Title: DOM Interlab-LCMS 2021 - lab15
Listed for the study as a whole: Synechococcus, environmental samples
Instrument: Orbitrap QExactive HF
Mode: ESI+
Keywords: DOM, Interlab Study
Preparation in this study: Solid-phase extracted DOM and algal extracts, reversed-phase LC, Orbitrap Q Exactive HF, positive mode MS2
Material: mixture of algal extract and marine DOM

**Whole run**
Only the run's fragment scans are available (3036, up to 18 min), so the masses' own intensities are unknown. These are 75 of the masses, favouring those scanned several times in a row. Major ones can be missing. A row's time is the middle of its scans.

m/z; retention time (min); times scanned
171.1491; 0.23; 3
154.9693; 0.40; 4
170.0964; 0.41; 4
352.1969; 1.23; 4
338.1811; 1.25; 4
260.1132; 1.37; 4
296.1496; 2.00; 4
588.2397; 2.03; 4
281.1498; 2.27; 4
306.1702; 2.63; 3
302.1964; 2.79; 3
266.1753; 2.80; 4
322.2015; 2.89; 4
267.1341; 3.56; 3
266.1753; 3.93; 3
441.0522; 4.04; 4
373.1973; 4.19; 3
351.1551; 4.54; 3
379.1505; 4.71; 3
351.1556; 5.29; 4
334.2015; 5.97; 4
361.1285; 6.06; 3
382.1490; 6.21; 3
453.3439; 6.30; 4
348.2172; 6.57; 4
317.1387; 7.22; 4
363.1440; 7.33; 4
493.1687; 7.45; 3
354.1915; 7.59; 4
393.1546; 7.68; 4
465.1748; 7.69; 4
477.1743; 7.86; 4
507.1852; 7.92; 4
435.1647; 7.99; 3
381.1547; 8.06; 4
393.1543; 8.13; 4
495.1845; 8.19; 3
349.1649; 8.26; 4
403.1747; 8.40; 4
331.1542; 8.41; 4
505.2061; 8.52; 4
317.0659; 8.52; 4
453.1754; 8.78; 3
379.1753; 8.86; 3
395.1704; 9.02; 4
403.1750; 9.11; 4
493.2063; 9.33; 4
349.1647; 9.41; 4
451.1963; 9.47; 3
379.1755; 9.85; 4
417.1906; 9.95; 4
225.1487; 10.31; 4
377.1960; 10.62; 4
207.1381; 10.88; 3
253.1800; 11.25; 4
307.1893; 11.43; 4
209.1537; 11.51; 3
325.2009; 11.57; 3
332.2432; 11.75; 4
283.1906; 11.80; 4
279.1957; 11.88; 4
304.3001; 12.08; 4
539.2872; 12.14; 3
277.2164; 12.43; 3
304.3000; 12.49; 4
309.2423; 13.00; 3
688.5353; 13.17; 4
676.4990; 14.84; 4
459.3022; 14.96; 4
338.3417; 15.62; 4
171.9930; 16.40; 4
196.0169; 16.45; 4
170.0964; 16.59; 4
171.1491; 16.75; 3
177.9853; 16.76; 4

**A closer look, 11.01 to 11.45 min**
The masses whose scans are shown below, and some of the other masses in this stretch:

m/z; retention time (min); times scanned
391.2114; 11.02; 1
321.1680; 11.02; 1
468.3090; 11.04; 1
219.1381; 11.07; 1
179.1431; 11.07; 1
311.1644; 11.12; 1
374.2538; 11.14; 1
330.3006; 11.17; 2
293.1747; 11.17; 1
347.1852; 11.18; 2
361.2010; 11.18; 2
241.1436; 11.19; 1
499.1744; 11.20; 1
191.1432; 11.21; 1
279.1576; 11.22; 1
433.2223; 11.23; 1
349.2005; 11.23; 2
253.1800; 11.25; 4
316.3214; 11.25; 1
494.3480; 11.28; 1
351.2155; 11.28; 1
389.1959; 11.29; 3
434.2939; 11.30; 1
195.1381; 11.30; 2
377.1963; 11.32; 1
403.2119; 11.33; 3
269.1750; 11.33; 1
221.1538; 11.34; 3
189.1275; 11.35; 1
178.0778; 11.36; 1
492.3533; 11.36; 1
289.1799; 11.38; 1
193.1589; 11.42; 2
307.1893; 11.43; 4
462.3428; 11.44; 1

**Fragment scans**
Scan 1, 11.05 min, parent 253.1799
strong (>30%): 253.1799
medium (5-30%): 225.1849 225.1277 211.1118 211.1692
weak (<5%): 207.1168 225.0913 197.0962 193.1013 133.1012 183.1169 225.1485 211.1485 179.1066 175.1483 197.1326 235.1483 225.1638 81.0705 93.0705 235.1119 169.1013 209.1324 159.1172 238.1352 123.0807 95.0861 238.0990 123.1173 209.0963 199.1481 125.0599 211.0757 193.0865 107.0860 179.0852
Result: The ion is C15H25O3+.
Peaks: 253.1799 C15H25O3+ precursor; 225.1849 C14H25O2+ loss of CO; 225.1485 C13H21O3+ loss of C2H4; 211.1692 C13H23O2+ loss of C2H2O; 199.1481 C15H19+ loss of 3 H2O; 183.1169 C14H15+; 179.1066 C11H15O2+ loss of C4H10O; 175.1483 C13H19+ loss of C2H6O3; 169.1013 C13H13+; 159.1172 C12H15+; 133.1012 C10H13+ loss of C5H12O3; 125.0599 C7H9O2+ loss of C8H16O; 123.1173 C9H15+ loss of C6H10O3; 123.0807 C8H11O+ loss of C7H14O2; 107.0860 C8H11+ loss of C7H14O3; 95.0861 C7H11+ loss of C8H14O3; 93.0705 C7H9+ loss of C8H16O3; 81.0705 C6H9+ loss of C9H16O3

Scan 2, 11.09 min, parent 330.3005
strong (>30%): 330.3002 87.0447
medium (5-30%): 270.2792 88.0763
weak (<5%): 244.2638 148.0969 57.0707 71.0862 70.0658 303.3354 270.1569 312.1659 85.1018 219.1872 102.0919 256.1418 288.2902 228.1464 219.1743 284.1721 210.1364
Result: The ion is C19H40NO3+.
Chance of each structure for C19H39NO3 [M+H]+: CCCCCCCCCCCCCN(CCO)CCOC(C)=O (in silico) 0.14; none of these 0.86
Peaks: 330.3002 C19H40NO3+ precursor; 270.2792 C17H36NO+ loss of C2H4O2; 244.2638 C15H34NO+ loss of C4H6O2; 148.0969 C6H14NO3+ loss of C13H26; 88.0763 C4H10NO+; 87.0447 C4H7O2+; 71.0862 C5H11+; 70.0658 C4H8N+; 57.0707 C4H9+

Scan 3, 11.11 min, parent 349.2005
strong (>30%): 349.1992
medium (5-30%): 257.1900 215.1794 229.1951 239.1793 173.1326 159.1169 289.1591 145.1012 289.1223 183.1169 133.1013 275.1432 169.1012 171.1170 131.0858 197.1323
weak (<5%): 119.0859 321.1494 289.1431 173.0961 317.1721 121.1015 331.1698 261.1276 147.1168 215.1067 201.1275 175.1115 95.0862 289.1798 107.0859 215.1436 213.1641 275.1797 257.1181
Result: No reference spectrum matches. Formula candidates: C20H29O5+, score 0.70. Assuming C20H29O5+: fragment formulas: 289.1798 C18H25O3+, 289.1431 C17H21O4+, 261.1276 C19H17O+, 257.1900 C18H25O+, 239.1793 C18H23+, 229.1951 C17H25+, 215.1794 C16H23+, 215.1436 C15H19O+, 215.1067 C14H15O2+, 213.1641 C16H21+, 201.1275 C14H17O+, 197.1323 C15H17+, 183.1169 C14H15+, 175.1115 C12H15O+, 173.1326 C13H17+, 173.0961 C12H13O+, 171.1170 C13H15+, 169.1012 C13H13+, 159.1169 C12H15+, 147.1168 C11H15+, 145.1012 C11H13+, 133.1013 C10H13+, 131.0858 C10H11+, 121.1015 C9H13+, 119.0859 C9H11+, 107.0859 C8H11+, 95.0862 C7H11+. Neutral losses: C2H4O2 to 289.1798.

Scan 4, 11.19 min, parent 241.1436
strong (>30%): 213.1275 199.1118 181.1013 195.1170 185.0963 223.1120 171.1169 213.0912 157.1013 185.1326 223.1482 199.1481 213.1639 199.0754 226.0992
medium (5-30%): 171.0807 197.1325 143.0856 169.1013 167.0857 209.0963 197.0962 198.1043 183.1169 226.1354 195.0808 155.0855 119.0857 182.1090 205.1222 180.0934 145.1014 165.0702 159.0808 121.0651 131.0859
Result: Best ion formula, uncertain: C13H21O4+. This spectrum alone may not be enough to confirm it.

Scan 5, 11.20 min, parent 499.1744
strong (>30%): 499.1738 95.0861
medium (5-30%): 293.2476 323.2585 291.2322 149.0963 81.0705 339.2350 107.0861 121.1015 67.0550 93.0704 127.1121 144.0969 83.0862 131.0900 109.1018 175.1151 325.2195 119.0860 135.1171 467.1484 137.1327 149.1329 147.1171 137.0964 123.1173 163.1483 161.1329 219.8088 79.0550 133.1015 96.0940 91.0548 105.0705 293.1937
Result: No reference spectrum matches. No formula scored well. Neutral losses: CH4O to 467.1484. By mass alone: 163.1483 C12H19+, 161.1329 C12H17+, 149.1329 C11H17+, 149.0963 C10H13O+, 147.1171 C11H15+, 137.1327 C10H17+, 137.0964 C9H13O+, 135.1171 C10H15+, 133.1015 C10H13+, 127.1121 C8H15O+, 123.1173 C9H15+, 121.1015 C9H13+, 119.0860 C9H11+, 109.1018 C8H13+, 107.0861 C8H11+, 105.0705 C8H9+, 95.0861 C7H11+, 93.0704 C7H9+, 91.0548 C7H7+, 83.0862 C6H11+, 81.0705 C6H9+, 79.0550 C6H7+, 67.0550 C5H7+.

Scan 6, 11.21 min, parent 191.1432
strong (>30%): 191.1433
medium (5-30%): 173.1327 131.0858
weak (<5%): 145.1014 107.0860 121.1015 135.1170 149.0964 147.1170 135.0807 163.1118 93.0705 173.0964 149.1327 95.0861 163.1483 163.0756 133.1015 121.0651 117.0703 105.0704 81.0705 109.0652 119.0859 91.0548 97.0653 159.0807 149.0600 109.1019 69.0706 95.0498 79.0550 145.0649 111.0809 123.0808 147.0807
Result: Level 3: related to the [M+H]+ ion of b-Caryophyllene oxide, C=C1CCC2OC2(C)CCC2C1CC2(C)C, with -C2H6 (-30.0470 Da). (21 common, 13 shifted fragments) Likely C13H18O, observed as [M+H]+. The scaffold is a hypothesis.
Peaks: 191.1433 C13H19O+ precursor; 173.1327 C13H17+ loss of H2O; 163.1483 C12H19+ loss of CO; 149.1327 C11H17+ loss of C2H2O; 149.0964 C10H13O+ loss of C3H6; 147.1170 C11H15+ loss of C2H4O; 145.1014 C11H13+ loss of C2H6O; 135.1170 C10H15+ loss of C3H4O; 135.0807 C9H11O+ loss of C4H8; 133.1015 C10H13+ loss of C3H6O; 131.0858 C10H11+ loss of C3H8O; 123.0808 C8H11O+ loss of C5H8; 121.1015 C9H13+ loss of C4H6O; 121.0651 C8H9O+ loss of C5H10; 119.0859 C9H11+ loss of C4H8O; 117.0703 C9H9+ loss of C4H10O; 111.0809 C7H11O+ loss of C6H8; 109.1019 C8H13+ loss of C5H6O; 109.0652 C7H9O+ loss of C6H10; 107.0860 C8H11+ loss of C5H8O; 105.0704 C8H9+ loss of C5H10O; 97.0653 C6H9O+ loss of C7H10; 95.0861 C7H11+ loss of C6H8O; 95.0498 C6H7O+ loss of C7H12; 93.0705 C7H9+ loss of C6H10O; 91.0548 C7H7+ loss of C6H12O; 81.0705 C6H9+ loss of C7H10O; 79.0550 C6H7+ loss of C7H12O; 69.0706 C5H9+ loss of C8H10O

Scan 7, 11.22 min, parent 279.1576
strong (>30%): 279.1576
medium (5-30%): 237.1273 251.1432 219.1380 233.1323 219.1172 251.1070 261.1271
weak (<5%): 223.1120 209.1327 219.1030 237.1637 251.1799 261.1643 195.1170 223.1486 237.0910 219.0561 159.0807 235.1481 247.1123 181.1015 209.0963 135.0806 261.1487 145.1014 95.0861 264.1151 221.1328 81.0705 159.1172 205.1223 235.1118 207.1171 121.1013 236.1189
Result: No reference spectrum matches. No formula scored well. Neutral losses: H2O to 261.1487, C2H4O2 to 219.1380. By mass alone: 159.1172 C12H15+, 145.1014 C11H13+, 135.0806 C9H11O+, 121.1013 C9H13+, 95.0861 C7H11+, 81.0705 C6H9+.

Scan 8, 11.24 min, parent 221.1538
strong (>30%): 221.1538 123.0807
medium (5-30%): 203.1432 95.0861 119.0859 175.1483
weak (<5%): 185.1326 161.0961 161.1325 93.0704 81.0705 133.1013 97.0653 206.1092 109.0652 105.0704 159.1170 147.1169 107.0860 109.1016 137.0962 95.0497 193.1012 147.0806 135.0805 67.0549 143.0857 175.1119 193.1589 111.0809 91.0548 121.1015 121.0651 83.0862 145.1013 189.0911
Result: The ion is C14H21O2+.
Peaks: 221.1538 C14H21O2+ precursor; 203.1432 C14H19O+ loss of H2O; 193.1589 C13H21O+ loss of CO; 185.1326 C14H17+ loss of 2 H2O; 175.1483 C13H19+ loss of CH2O2; 175.1119 C12H15O+ loss of C2H6O; 161.1325 C12H17+ loss of C2H4O2; 161.0961 C11H13O+ loss of C3H8O; 159.1170 C12H15+ loss of C2H6O2; 147.1169 C11H15+ loss of C3H6O2; 147.0806 C10H11O+ loss of C4H10O; 145.1013 C11H13+ loss of C3H8O2; 143.0857 C11H11+; 137.0962 C9H13O+ loss of C5H8O; 135.0805 C9H11O+ loss of C5H10O; 133.1013 C10H13+ loss of C4H8O2; 123.0807 C8H11O+ loss of C6H10O; 121.1015 C9H13+ loss of C5H8O2; 121.0651 C8H9O+ loss of C6H12O; 119.0859 C9H11+ loss of C5H10O2; 111.0809 C7H11O+ loss of C7H10O; 109.1016 C8H13+ loss of C6H8O2; 109.0652 C7H9O+ loss of C7H12O; 107.0860 C8H11+ loss of C6H10O2; 105.0704 C8H9+ loss of C6H12O2; 97.0653 C6H9O+ loss of C8H12O; 95.0861 C7H11+ loss of C7H10O2; 95.0497 C6H7O+ loss of C8H14O; 93.0704 C7H9+ loss of C7H12O2; 91.0548 C7H7+ loss of C7H14O2; 83.0862 C6H11+ loss of C8H10O2; 81.0705 C6H9+ loss of C8H12O2; 67.0549 C5H7+ loss of C9H14O2

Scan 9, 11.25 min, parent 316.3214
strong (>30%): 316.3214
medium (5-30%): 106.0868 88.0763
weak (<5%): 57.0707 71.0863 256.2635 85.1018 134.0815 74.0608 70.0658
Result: The ion is C19H42NO2+.
Peaks: 316.3214 C19H42NO2+ precursor; 256.2635 C16H34NO+ loss of C3H8O; 85.1018 C6H13+; 71.0863 C5H11+; 57.0707 C4H9+

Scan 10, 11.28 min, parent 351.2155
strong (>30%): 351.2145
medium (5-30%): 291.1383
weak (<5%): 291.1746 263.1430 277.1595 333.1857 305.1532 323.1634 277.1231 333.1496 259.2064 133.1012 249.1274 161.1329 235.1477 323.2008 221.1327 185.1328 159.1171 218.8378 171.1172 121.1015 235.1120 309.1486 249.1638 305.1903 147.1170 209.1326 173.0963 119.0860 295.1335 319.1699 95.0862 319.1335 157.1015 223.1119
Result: Reads as calcium adduct ion (CaC18H35N2S+).

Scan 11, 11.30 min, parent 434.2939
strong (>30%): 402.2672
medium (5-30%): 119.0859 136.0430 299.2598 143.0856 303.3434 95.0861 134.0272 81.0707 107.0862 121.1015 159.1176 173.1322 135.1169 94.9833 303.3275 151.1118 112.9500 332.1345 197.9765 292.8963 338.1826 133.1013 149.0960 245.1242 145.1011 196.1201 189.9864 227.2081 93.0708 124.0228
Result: Best ion formula, uncertain: C22H44NO5S+.
Peaks: 402.2672 C21H40NO4S+ loss of CH4O; 299.2598 C18H35O3+ loss of C4H9NO2S; 173.1322 C13H17+; 159.1176 C12H15+; 151.1118 C10H15O+; 149.0960 C10H13O+; 145.1011 C11H13+; 143.0856 C11H11+; 136.0430 C4H10NO2S+; 135.1169 C10H15+; 134.0272 C4H8NO2S+; 133.1013 C10H13+; 124.0228 C6H6NS+; 121.1015 C9H13+; 119.0859 C9H11+; 107.0862 C8H11+; 95.0861 C7H11+; 94.9833 C4HNS+•; 93.0708 C7H9+; 81.0707 C6H9+

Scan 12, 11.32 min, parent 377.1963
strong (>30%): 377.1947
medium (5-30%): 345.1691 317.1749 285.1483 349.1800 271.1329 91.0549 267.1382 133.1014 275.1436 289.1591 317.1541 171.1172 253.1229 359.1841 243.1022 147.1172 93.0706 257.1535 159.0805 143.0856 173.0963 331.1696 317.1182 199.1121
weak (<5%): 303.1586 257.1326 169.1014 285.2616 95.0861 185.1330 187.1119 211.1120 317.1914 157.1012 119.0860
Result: The ion is C21H29O6+.
Peaks: 377.1947 C21H29O6+ precursor; 317.1749 C19H25O4+ loss of C2H4O2; 285.1483 C18H21O3+ loss of C3H8O3; 275.1436 C20H19O+; 271.1329 C17H19O3+ loss of C4H10O3; 267.1382 C18H19O2+; 257.1535 C17H21O2+ loss of C4H8O4; 257.1326 C20H17+; 243.1022 C15H15O3+ loss of C6H14O3; 211.1120 C15H15O+ loss of C6H14O5; 199.1121 C14H15O+ loss of C7H14O5; 187.1119 C13H15O+ loss of C8H14O5; 185.1330 C14H17+ loss of C7H12O6; 173.0963 C12H13O+; 171.1172 C13H15+; 169.1014 C13H13+; 159.0805 C11H11O+; 157.1012 C12H13+; 147.1172 C11H15+; 143.0856 C11H11+; 133.1014 C10H13+; 119.0860 C9H11+; 95.0861 C7H11+; 93.0706 C7H9+; 91.0549 C7H7+

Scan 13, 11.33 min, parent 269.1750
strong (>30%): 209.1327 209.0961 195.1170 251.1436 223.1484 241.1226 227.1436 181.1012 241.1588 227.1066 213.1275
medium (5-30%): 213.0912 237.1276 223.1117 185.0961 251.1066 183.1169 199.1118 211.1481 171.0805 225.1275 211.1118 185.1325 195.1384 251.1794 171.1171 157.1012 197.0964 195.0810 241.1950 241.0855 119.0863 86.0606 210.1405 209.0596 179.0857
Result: Best ion formula, uncertain: C15H25O4+. This spectrum alone may not be enough to confirm it.

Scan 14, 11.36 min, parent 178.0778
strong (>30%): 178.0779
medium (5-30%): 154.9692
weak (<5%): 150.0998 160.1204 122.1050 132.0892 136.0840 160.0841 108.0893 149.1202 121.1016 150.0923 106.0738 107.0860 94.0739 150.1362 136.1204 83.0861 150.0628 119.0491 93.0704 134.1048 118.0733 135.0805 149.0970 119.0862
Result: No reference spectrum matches. No formula scored well.

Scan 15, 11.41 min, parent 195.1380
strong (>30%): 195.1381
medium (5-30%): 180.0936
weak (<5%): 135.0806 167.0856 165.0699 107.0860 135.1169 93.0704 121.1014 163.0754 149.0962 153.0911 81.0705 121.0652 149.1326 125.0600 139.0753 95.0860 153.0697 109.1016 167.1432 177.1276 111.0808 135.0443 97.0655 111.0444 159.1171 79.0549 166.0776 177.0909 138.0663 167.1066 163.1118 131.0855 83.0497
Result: The ion is C12H19O2+.
Peaks: 195.1381 C12H19O2+ precursor; 177.1276 C12H17O+ loss of H2O; 167.1432 C11H19O+ loss of CO; 167.1066 C10H15O2+ loss of C2H4; 163.1118 C11H15O+ loss of CH4O; 159.1171 C12H15+ loss of 2 H2O; 153.0911 C9H13O2+ loss of C3H6; 149.1326 C11H17+ loss of CH2O2; 149.0962 C10H13O+ loss of C2H6O; 139.0753 C8H11O2+ loss of C4H8; 135.1169 C10H15+ loss of C2H4O2; 135.0806 C9H11O+ loss of C3H8O; 131.0855 C10H11+; 125.0600 C7H9O2+ loss of C5H10; 121.1014 C9H13+ loss of C3H6O2; 121.0652 C8H9O+ loss of C4H10O; 111.0808 C7H11O+ loss of C5H8O; 111.0444 C6H7O2+ loss of C6H12; 109.1016 C8H13+ loss of C4H6O2; 107.0860 C8H11+ loss of C4H8O2; 97.0655 C6H9O+ loss of C6H10O; 95.0860 C7H11+ loss of C5H8O2; 93.0704 C7H9+ loss of C5H10O2; 83.0497 C5H7O+ loss of C7H12O; 81.0705 C6H9+ loss of C6H10O2; 79.0549 C6H7+ loss of C6H12O2

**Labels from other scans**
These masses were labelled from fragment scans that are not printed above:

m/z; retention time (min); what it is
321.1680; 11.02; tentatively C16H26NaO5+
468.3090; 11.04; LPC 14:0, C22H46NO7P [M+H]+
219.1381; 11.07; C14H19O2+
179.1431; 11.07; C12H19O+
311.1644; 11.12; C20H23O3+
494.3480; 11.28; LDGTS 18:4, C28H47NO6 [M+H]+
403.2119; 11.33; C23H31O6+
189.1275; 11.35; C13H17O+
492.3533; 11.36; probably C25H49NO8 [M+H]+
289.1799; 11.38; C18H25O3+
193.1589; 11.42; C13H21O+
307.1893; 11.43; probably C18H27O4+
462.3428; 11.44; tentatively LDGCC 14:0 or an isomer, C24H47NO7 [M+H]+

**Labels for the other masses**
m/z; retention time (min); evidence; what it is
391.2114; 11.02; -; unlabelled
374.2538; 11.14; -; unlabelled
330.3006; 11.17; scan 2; C19H40NO3+
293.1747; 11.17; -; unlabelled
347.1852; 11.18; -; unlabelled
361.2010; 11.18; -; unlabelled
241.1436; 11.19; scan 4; tentatively C13H21O4+
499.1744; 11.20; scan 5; unlabelled
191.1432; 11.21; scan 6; probably C13H18O [M+H]+
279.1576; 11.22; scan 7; unlabelled
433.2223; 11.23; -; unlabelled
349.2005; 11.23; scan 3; unlabelled
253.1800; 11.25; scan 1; C15H25O3+
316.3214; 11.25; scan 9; C19H42NO2+
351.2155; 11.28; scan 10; probably a calcium adduct ion
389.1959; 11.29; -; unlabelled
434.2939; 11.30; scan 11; tentatively C22H44NO5S+
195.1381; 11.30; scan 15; C12H19O2+
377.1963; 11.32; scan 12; C21H29O6+
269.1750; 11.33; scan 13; tentatively C15H25O4+
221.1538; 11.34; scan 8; C14H21O2+
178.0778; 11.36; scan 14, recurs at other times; unlabelled (perhaps background, or a peak's tail)